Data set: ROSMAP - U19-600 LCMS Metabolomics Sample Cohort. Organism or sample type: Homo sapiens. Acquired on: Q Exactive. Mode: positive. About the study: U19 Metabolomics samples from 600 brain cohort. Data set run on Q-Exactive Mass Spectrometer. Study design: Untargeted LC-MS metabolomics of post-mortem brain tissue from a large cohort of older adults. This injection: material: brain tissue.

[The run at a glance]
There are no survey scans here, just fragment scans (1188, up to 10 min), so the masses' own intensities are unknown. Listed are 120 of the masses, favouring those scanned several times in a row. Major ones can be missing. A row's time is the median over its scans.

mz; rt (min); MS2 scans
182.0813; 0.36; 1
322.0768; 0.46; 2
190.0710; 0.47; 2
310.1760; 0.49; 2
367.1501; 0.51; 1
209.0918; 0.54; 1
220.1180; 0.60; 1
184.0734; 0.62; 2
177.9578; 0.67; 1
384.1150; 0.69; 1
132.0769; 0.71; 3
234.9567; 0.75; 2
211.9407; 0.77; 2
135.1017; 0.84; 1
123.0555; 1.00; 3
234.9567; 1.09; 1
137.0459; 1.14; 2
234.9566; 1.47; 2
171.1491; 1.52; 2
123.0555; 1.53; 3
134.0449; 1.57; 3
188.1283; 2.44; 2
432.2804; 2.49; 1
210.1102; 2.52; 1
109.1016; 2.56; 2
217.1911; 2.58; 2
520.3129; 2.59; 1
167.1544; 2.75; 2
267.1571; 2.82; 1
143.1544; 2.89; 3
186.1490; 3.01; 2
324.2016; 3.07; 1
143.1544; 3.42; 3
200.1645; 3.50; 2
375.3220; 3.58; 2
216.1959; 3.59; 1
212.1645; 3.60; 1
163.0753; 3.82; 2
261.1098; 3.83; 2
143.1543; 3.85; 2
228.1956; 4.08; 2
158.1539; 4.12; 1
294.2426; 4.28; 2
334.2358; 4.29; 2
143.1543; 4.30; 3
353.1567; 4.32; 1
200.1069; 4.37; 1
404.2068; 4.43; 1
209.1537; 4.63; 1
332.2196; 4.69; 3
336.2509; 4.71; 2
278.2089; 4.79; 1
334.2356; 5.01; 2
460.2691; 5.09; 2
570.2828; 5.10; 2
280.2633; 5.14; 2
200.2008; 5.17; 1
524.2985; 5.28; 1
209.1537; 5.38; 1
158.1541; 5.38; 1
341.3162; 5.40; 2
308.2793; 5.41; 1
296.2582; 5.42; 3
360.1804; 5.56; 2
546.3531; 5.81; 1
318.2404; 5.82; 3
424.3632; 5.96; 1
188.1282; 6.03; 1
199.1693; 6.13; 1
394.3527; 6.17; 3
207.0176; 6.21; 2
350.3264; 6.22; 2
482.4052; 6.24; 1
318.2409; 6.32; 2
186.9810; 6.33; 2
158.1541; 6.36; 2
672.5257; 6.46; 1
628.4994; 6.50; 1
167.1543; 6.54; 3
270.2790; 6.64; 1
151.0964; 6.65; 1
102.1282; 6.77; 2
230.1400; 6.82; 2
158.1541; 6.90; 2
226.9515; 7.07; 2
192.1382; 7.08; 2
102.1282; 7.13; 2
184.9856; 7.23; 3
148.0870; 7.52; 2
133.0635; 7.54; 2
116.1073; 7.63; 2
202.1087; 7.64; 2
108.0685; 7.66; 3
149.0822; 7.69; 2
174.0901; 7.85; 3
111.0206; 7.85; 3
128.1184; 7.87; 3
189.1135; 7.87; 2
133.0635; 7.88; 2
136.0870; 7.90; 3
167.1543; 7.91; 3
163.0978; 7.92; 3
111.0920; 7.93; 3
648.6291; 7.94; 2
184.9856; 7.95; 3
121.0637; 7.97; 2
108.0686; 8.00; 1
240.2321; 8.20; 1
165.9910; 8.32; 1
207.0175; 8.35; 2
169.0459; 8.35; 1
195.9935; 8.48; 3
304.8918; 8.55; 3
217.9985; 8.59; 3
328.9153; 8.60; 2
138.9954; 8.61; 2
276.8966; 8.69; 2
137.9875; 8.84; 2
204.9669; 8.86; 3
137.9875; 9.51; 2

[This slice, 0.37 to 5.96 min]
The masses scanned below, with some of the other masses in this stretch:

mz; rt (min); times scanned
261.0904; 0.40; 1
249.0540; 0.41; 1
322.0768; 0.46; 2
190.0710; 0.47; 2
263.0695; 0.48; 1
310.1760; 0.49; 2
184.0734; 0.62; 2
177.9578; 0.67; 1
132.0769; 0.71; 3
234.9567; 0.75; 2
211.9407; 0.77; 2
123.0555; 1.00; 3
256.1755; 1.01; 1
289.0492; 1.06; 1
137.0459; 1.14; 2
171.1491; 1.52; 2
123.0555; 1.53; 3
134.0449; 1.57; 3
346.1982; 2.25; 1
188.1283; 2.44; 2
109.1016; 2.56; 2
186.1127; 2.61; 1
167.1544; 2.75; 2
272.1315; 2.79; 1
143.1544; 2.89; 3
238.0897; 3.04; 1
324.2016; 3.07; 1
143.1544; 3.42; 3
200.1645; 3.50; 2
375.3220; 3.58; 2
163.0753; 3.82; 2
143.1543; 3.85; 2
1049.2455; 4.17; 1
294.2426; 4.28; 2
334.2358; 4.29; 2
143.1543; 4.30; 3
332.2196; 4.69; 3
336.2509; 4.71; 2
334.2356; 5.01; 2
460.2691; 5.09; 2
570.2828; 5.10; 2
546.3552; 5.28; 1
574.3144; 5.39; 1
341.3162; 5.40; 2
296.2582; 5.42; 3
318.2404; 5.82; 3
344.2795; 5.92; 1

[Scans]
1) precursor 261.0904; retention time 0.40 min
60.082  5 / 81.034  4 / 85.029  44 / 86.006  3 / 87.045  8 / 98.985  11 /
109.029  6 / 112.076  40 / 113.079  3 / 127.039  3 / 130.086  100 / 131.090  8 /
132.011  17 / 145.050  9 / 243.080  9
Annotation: Best ion formula, uncertain: C10H17N2O4S+.
Peaks: 60.082 C3H10N+ | 85.029 C4H5O2+ loss of C6H12N2O2S | 87.045 C4H7O2+ loss of C6H10N2O2S | 109.029 C6H5O2+ loss of C4H12N2O2S | 112.076 C6H10NO+ loss of C4H7NO3S | 130.086 C6H12NO2+ loss of C4H5NO2S | 132.011 C4H6NO2S+ loss of C6H11NO2 | 145.050 C6H9O4+ loss of C4H8N2S | 243.080 C10H15N2O3S+ loss of H2O

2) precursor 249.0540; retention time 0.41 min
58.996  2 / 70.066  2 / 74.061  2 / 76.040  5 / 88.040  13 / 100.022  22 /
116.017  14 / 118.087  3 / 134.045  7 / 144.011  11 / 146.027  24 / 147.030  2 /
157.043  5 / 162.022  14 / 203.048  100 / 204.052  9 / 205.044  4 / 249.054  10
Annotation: Likely formula C8H12N2O5S ([M+H]+, ion C8H13N2O5S+). Likely class: Carboxylic acids and derivatives.
Ranked candidates for C8H12N2O5S [M+H]+: CC1(C(=O)O)NC(C(=O)NCC(=O)O)CS1 (in silico) 17% | O=C(O)CNC(=O)C1CSCC(C(=O)O)N1 (in silico) 3% | none of these 80%
Peaks: 76.040 C2H6NO2+ loss of C6H7NO3S | 88.040 C3H6NO2+ loss of C5H7NO3S | 100.022 C4H6NS+ loss of C4H7NO5 | 116.017 C4H6NOS+ loss of C4H7NO4 | 134.045 C4H8NO4+ loss of C4H5NOS | 144.011 C5H6NO2S+ loss of C3H7NO3 | 146.027 C5H8NO2S+ loss of C3H5NO3 | 157.043 C6H9N2OS+ loss of C2H4O4 | 162.022 C5H8NO3S+ loss of C3H5NO2 | 203.048 C7H11N2O3S+ loss of CH2O2 | 249.054 precursor

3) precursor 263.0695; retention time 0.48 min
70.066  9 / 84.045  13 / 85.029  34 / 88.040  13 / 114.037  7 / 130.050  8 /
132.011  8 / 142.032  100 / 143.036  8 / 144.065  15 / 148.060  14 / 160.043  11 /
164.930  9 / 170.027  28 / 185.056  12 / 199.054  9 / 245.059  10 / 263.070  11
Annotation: Best ion formula, uncertain: C9H15N2O5S+.
Peaks: 70.066 C4H8N+ loss of C5H7NO5S | 84.045 C4H6NO+ loss of C5H9NO4S | 85.029 C4H5O2+ loss of C5H10N2O3S | 88.040 C3H6NO2+ loss of C6H9NO3S | 114.037 C5H8NS+ loss of C4H7NO5 | 130.050 C5H8NO3+ loss of C4H7NO2S | 132.011 C4H6NO2S+ loss of C5H9NO3 | 142.032 C6H8NOS+ loss of C3H7NO4 | 144.065 C6H10NO3+ loss of C3H5NO2S | 148.060 C5H10NO4+ loss of C4H5NOS | 160.043 C6H10NO2S+ loss of C3H5NO3 | 170.027 C7H8NO2S+ loss of C2H7NO3 | 185.056 C7H9N2O4+ loss of C2H6OS | 199.054 C8H11N2O2S+ loss of CH2O2 + H2O | 245.059 C9H13N2O4S+ loss of H2O | 263.070 precursor

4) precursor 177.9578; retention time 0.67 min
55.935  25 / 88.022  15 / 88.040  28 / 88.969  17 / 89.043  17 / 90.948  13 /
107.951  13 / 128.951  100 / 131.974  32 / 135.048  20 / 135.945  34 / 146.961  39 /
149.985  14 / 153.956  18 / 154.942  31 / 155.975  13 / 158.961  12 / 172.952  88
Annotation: Reads as inorganic or metal-containing ion.

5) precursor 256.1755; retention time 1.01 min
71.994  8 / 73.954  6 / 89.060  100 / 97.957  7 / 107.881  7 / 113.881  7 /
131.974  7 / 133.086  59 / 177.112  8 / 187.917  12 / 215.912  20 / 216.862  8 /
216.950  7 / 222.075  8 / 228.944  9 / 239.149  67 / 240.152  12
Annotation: Composition C10H26NO6+; not identified further. Another ion of the same compound would help confirm this.
Peaks: 89.060 C4H9O2+ | 133.086 C6H13O3+ | 177.112 C8H17O4+ | 239.149 C10H23O6+ loss of NH3

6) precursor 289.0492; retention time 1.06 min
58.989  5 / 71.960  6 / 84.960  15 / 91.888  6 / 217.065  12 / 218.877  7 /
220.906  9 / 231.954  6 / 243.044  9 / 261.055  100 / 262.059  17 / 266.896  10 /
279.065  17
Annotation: Best ion formula, uncertain: C18H9O4+.
Peaks: 217.065 C16H9O+ loss of C2O3 | 261.055 C17H9O3+ loss of CO

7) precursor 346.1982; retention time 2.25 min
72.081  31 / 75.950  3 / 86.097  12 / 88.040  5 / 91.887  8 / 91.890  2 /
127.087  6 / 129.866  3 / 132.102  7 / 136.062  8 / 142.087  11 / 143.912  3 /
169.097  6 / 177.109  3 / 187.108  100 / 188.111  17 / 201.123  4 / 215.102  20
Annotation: Tentatively Asp-Val-Leu, CC(C)CC(NC(=O)C(NC(=O)C(N)CC(=O)O)C(C)C)C(=O)O or a related isomer (C15H27N3O6, [M+H]+). Likely class: Polypeptides.
Ranked candidates for C15H27N3O6 [M+H]+: Asp-Val-Leu, CC(C)CC(NC(=O)C(NC(=O)C(N)CC(=O)O)C(C)C)C(=O)O 29% | Asp-Val-Ile, CCC(C)C(NC(=O)C(NC(=O)C(N)CC(=O)O)C(C)C)C(=O)O 12% | none of these 59%
Peaks: 72.081 C4H10N+ | 86.097 C5H12N+ | 88.040 C3H6NO2+ | 127.087 C6H11N2O+ | 132.102 C6H14NO2+ | 136.062 C4H10NO4+ | 142.087 C7H12NO2+ | 169.097 C8H13N2O2+ loss of C7H15NO4 | 187.108 C8H15N2O3+ loss of C7H13NO3 | 215.102 C9H15N2O4+ loss of C6H13NO2

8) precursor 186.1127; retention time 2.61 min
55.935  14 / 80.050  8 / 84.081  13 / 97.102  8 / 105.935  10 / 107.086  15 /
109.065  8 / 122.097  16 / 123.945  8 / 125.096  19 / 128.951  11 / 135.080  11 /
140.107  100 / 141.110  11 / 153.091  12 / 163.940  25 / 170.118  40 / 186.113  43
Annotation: Likely formula C9H15NO3 ([M+H]+, ion C9H16NO3+).
Peaks: 80.050 C5H6N+ loss of C4H10O3 | 84.081 C5H10N+ loss of C4H6O3 | 97.102 C7H13+ loss of C2H3NO3 | 107.086 C8H11+ loss of CH5NO3 | 109.065 C7H9O+ loss of C2H7NO2 | 122.097 C8H12N+ loss of CH2O2 + H2O | 125.096 C8H13O+ loss of CH3NO2 | 140.107 C8H14NO+ loss of CH2O2 | 186.113 precursor

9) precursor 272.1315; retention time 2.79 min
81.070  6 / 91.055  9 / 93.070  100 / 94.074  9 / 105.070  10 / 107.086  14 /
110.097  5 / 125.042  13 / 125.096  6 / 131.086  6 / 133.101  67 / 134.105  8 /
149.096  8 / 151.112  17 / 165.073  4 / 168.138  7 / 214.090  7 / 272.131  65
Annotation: Best ion formula, uncertain: C13H22NO3S+.
Peaks: 81.070 C6H9+ loss of C7H13NO3S | 91.055 C7H7+ loss of C6H15NO3S | 93.070 C7H9+ loss of C6H13NO3S | 105.070 C8H9+ loss of C5H13NO3S | 107.086 C8H11+ loss of C5H11NO3S | 110.097 C7H12N+ loss of C6H10O3S | 125.042 C7H9S+ loss of C6H13NO3 | 125.096 C8H13O+ loss of C5H9NO2S | 131.086 C10H11+ | 133.101 C10H13+ loss of C3H9NO3S | 149.096 C10H13O+ loss of C3H9NO2S | 151.112 C10H15O+ loss of C3H7NO2S | 165.073 C10H13S+ loss of C3H9NO3 | 168.138 C10H18NO+ loss of C3H4O2S | 214.090 C10H16NO2S+ loss of C3H6O | 272.131 precursor

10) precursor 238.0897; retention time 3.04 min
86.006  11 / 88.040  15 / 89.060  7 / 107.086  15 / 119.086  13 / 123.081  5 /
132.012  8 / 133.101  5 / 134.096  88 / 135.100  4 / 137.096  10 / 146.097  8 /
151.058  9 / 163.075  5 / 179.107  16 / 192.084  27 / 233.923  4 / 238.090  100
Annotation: Tentatively 2-(3,4-dimethylphenyl)-1,3-thiazolidine-4-carboxylic acid, Cc1ccc(C2NC(C(=O)O)CS2)cc1C or a related isomer (C12H15NO2S, [M+H]+). Likely class: Carboxylic acids and derivatives.
Peaks: 86.006 C3H4NS+ loss of C9H12O2 | 88.040 C3H6NO2+ loss of C9H10S | 107.086 C8H11+ loss of C4H5NO2S | 119.086 C9H11+ loss of C3H5NO2S | 123.081 C8H11O+ loss of C4H5NOS | 132.012 C4H6NO2S+ loss of C8H10 | 133.101 C10H13+ loss of C2H3NO2S | 134.096 C9H12N+ loss of C3H4O2S | 137.096 C9H13O+ loss of C3H3NOS | 146.097 C10H12N+ loss of C2H4O2S | 151.058 C9H11S+ loss of C3H5NO2 | 163.075 C10H11O2+ loss of C2H5NS | 179.107 C11H15O2+ loss of CHNS | 192.084 C11H14NS+ loss of CH2O2 | 238.090 precursor

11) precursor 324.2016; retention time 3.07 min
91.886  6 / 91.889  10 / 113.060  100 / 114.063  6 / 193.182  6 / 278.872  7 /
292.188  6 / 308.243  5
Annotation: Fragments with one fitting formula: 113.060 C6H9O2+. Candidate ion formulas, none certain: C14H30NO7+ 0.19.

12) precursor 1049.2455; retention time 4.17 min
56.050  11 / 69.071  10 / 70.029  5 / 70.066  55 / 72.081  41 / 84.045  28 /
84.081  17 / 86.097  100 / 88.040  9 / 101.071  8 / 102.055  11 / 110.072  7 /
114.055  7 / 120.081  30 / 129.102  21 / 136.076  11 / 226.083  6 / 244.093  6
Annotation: Fragments with one fitting formula: 136.076 C8H10NO+, 129.102 C6H13N2O+, 120.081 C8H10N+, 114.055 C5H8NO2+, 110.072 C5H8N3+, 102.055 C4H8NO2+, 101.071 C4H9N2O+, 88.040 C3H6NO2+, 86.097 C5H12N+, 84.081 C5H10N+, 84.045 C4H6NO+. Possible markers: 120.081 (phenylalanine immonium), 86.097 (leucine or isoleucine immonium), 84.081 (lysine or pipecolate immonium).

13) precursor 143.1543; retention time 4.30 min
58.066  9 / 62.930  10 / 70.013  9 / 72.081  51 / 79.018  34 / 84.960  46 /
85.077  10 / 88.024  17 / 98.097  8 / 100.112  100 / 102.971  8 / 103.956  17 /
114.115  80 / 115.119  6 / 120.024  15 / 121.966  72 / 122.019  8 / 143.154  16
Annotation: Composition C8H19N2+; not identified further.
Peaks: 58.066 C3H8N+ loss of C5H11N | 72.081 C4H10N+ loss of C4H9N | 85.077 C4H9N2+ loss of C4H10 | 98.097 C6H12N+ loss of C2H7N | 100.112 C6H14N+ loss of C2H5N | 143.154 precursor

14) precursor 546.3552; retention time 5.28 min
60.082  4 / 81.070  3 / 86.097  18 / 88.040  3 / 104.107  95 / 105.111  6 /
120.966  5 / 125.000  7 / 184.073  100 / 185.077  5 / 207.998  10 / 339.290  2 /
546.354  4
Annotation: lysophosphatidylcholine; LPC 20:3; C28H52NO7P; [M+H]+.
Peaks: 60.082 C3H10N+ | 86.097 C5H12N+ | 104.107 C5H14NO+ | 125.000 C2H6O4P+ | 184.073 C5H15NO4P+ | 546.354 precursor

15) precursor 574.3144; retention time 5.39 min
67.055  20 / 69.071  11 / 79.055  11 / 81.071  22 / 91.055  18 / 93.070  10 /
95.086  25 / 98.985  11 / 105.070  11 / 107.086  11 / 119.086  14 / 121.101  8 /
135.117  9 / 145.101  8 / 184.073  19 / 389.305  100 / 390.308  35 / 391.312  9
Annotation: Composition C28H49NO9P+; not identified further. Likely class: Glycerophospholipids.
Peaks: 67.055 C5H7+ | 69.071 C5H9+ | 79.055 C6H7+ | 81.071 C6H9+ | 91.055 C7H7+ | 93.070 C7H9+ | 95.086 C7H11+ | 98.985 H4O4P+ | 105.070 C8H9+ | 107.086 C8H11+ | 119.086 C9H11+ | 121.101 C9H13+ | 135.117 C10H15+ | 145.101 C11H13+ | 184.073 C5H15NO4P+

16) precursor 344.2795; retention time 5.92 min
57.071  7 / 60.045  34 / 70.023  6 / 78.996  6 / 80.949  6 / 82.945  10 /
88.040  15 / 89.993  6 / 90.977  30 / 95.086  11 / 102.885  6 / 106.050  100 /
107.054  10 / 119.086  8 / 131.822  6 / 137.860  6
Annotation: Composition C19H38NO4+; not identified further. Likely class: Carboxylic acids and derivatives. This scan alone may not settle the call.
Peaks: 57.071 C4H9+ | 60.045 C2H6NO+ | 88.040 C3H6NO2+ | 95.086 C7H11+ | 106.050 C3H8NO3+ | 119.086 C9H11+

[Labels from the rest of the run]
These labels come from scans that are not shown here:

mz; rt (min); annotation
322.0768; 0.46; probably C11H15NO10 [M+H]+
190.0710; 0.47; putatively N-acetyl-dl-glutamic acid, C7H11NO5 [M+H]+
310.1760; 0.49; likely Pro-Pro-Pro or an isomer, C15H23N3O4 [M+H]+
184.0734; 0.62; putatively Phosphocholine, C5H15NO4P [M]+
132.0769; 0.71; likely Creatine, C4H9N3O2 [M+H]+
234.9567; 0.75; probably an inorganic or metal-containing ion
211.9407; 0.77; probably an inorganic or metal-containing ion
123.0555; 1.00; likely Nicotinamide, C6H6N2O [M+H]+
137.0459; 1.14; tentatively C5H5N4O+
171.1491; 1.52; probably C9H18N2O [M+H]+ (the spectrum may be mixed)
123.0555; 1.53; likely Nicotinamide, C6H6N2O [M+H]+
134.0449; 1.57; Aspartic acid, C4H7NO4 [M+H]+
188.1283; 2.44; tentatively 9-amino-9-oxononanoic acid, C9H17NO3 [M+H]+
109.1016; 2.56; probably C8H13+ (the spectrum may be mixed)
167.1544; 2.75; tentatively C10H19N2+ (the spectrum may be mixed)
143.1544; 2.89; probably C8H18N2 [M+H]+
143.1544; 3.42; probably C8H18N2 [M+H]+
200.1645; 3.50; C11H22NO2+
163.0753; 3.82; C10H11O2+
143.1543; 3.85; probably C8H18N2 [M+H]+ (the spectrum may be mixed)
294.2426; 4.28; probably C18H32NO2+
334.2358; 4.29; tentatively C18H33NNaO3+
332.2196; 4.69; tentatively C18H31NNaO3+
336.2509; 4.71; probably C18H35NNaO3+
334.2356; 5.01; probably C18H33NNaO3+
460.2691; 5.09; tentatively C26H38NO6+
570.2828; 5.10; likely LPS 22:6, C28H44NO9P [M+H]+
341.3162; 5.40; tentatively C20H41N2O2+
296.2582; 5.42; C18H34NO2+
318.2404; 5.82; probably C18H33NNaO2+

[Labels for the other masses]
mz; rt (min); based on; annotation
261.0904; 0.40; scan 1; tentatively C10H17N2O4S+
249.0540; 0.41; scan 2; probably C8H12N2O5S [M+H]+
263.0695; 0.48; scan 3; tentatively C9H15N2O5S+
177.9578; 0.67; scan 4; probably an inorganic or metal-containing ion
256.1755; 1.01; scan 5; probably C10H26NO6+
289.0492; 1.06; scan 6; tentatively C18H9O4+
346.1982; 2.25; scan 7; tentatively Asp-Val-Leu or an isomer, C15H27N3O6 [M+H]+
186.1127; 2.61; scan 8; probably C9H15NO3 [M+H]+
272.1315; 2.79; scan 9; tentatively C13H22NO3S+
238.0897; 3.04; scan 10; tentatively 2-(3,4-dimethylphenyl)-1,3-thiazolidine-4-carboxylic acid or an isomer, C12H15NO2S [M+H]+
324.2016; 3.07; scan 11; unlabelled
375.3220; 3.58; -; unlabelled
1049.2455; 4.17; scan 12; unlabelled
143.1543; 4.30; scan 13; C8H19N2+
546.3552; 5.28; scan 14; LPC 20:3, C28H52NO7P [M+H]+
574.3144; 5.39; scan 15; C28H49NO9P+
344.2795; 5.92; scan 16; probably C19H38NO4+